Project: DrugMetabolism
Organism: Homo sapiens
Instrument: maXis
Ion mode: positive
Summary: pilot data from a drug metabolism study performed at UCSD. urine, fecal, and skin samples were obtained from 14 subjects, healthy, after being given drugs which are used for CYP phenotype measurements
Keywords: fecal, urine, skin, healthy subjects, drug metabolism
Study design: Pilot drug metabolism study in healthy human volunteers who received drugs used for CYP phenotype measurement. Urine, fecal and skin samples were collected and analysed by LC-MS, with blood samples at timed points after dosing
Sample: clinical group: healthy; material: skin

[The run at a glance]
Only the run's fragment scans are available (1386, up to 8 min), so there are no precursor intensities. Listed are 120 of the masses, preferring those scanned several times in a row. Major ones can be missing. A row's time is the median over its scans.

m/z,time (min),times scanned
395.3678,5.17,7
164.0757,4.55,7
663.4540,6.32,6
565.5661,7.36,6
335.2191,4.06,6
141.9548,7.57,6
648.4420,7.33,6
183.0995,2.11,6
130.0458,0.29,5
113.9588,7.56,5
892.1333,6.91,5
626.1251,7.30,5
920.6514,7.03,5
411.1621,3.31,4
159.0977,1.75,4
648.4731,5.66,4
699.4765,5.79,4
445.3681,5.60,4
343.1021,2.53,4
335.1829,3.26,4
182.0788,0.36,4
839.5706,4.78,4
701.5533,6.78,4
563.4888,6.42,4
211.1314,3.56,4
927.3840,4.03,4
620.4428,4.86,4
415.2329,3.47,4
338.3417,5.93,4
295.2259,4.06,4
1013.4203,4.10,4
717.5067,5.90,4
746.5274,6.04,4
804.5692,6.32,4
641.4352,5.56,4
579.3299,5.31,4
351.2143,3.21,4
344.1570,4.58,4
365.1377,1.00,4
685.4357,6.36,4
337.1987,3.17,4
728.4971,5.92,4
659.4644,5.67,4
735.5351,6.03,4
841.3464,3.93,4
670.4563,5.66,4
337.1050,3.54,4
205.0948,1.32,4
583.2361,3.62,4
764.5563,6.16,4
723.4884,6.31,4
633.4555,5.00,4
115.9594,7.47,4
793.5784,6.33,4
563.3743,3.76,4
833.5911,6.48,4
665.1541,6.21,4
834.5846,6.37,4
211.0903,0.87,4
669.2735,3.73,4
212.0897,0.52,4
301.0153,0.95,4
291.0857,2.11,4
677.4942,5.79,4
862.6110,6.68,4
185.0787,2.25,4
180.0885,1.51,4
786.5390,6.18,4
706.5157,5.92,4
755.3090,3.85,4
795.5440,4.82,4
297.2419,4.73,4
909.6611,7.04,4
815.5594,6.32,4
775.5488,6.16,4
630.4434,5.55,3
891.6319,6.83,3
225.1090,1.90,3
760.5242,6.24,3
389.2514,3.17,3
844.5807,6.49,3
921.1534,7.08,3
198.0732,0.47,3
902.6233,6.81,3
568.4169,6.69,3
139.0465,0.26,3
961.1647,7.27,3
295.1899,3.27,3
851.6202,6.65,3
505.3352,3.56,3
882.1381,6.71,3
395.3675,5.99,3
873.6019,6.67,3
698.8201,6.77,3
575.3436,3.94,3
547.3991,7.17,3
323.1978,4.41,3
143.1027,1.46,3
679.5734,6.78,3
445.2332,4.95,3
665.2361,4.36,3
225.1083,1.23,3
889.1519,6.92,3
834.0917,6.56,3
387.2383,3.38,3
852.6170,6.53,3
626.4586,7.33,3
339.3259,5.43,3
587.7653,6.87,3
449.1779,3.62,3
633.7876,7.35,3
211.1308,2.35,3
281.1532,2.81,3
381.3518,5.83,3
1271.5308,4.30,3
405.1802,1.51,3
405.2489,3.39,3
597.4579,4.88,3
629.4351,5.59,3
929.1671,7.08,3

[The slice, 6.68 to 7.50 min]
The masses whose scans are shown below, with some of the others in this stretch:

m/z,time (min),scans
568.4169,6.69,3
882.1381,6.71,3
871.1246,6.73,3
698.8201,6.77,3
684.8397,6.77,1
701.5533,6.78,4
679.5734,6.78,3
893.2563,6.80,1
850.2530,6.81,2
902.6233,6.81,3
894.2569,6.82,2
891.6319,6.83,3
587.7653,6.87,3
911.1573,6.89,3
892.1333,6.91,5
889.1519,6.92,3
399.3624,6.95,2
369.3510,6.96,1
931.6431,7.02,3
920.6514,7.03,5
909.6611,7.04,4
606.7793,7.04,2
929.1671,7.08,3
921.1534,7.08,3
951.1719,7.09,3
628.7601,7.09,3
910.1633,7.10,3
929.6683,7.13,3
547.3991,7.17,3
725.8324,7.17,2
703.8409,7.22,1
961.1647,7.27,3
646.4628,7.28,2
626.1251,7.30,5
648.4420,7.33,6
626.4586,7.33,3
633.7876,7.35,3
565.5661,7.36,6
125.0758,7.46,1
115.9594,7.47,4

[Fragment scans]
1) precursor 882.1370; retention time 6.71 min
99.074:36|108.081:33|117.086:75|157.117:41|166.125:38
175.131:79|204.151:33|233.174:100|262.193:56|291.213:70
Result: Small ions: 108.081 C7H10N+.

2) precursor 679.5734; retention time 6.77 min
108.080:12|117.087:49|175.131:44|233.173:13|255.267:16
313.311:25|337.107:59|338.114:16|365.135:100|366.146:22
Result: Tentative composition C38H79O9+.

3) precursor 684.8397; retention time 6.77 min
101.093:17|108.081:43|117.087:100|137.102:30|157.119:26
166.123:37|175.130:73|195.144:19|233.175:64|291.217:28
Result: Small ions: 166.123 C10H16NO+, 108.081 C7H10N+.

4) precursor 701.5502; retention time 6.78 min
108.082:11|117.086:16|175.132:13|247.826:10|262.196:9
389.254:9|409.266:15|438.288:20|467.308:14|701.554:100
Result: Tentative composition C38H78NaO9+. This ion alone may not settle the call.

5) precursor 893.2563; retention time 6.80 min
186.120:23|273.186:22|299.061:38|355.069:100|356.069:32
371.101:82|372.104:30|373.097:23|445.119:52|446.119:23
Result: Likely siloxane background ion. A better scan would help confirm this. Confidence 0.93.

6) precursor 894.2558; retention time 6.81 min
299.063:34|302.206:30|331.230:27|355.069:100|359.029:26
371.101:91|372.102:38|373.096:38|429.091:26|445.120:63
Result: Likely siloxane background ion. Confidence 0.95.

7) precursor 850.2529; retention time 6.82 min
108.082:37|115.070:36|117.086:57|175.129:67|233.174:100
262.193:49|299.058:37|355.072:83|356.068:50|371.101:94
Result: Likely siloxane background ion. A better scan would help confirm this. Confidence 0.93.

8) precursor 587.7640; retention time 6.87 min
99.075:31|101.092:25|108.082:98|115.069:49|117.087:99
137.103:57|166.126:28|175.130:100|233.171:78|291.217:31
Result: Small ions: 108.082 C7H10N+.

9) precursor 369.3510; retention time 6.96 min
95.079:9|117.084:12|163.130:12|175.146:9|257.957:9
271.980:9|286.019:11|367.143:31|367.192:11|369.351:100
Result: Ion formula C27H45+; adduct and structure open. A better scan would help confirm this.

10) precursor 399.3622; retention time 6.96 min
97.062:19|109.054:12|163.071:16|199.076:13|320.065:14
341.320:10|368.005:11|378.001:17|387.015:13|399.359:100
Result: Tentative composition C28H47O+. A better scan would help confirm this.

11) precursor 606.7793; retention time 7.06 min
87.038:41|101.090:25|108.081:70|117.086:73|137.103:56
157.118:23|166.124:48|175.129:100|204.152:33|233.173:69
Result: Small ions: 108.081 C7H10N+.

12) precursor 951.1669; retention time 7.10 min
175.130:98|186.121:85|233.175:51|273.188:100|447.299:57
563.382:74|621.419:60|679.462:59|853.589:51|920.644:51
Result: No annotation.

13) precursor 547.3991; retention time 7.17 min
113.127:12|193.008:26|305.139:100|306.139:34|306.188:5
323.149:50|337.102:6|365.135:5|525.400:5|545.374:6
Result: C33H55O6+; most likely C33H54O6 as [M+H]+. No structure assigned. A better scan would help confirm this. Confidence 0.82.
Assigned peaks:
  305.139 C17H21O5+
  323.149 C17H23O6+
Possible structures for C33H54O6 [M+H]+ (probability):
  0.31 Tris(2-ethylhexyl)trimellitate, CCCCC(CC)COC(=O)c1ccc(C(=O)OCC(CC)CCCC)c(C(=O)OCC(CC)CCCC)c1
  0.15 trioctyl benzene-1,2,4-tricarboxylate, CCCCCCCCOC(=O)c1ccc(C(=O)OCCCCCCCC)c(C(=O)OCCCCCCCC)c1
  0.09 tris(2-methylheptyl) benzene-1,2,4-tricarboxylate, CCCCCC(C)COC(=O)c1ccc(C(=O)OCC(C)CCCCC)c(C(=O)OCC(C)CCCCC)c1
  0.03 trioctan-2-yl benzene-1,2,4-tricarboxylate, CCCCCCC(C)OC(=O)c1ccc(C(=O)OC(C)CCCCCC)c(C(=O)OC(C)CCCCCC)c1
  0.42 not listed

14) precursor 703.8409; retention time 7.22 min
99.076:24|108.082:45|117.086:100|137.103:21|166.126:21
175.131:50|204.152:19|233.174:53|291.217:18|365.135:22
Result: Small ions: 108.082 C7H10N+.

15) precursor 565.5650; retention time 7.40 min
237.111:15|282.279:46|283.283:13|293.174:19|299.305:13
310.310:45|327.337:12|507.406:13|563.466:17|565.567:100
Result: [M+H]+ of C36H72N2O2; a weak lead is N-[2-(hexadecanoylamino)ethyl]octadecanamide, CCCCCCCCCCCCCCCCCC(=O)NCCNC(=O)CCCCCCCCCCCCCCC or something close to it. A better scan would help confirm this. Confidence 0.69.
Assigned peaks:
  282.279 C18H36NO+
  299.305 C18H39N2O+
  310.310 C20H40NO+
  327.337 C20H43N2O+
  565.567 C36H73N2O2+ (precursor)

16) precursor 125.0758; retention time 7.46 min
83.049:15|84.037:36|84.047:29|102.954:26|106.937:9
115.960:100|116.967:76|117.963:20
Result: Likely inorganic or metal-containing ion. Confidence 0.80.

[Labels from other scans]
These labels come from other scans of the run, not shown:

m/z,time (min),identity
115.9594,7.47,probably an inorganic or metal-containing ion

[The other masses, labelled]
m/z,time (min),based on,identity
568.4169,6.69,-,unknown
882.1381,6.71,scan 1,unknown
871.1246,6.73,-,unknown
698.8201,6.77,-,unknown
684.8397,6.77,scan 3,unknown
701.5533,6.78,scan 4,tentatively C38H78NaO9+
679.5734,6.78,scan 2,tentatively C38H79O9+
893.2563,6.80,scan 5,probably a siloxane background ion
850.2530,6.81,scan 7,probably a siloxane background ion
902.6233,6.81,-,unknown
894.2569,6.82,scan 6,probably a siloxane background ion
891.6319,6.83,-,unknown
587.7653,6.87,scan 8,unknown
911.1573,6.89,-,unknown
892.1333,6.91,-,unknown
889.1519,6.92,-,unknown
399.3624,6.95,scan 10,tentatively C28H47O+
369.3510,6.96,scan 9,probably C27H45+
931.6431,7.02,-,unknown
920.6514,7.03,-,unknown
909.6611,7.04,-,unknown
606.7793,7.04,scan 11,unknown
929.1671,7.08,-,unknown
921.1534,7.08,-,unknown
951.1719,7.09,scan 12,unknown
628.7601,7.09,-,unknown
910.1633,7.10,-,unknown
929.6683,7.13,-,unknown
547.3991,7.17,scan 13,probably C33H54O6 [M+H]+
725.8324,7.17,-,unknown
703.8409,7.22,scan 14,unknown
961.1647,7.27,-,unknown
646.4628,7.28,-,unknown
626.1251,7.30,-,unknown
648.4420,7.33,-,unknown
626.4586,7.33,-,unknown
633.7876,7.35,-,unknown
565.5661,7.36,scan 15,"tentatively N-[2-(hexadecanoylamino)ethyl]octadecanamide or an isomer, C36H72N2O2 [M+H]+, usually a lab contaminant"
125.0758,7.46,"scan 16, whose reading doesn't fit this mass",unknown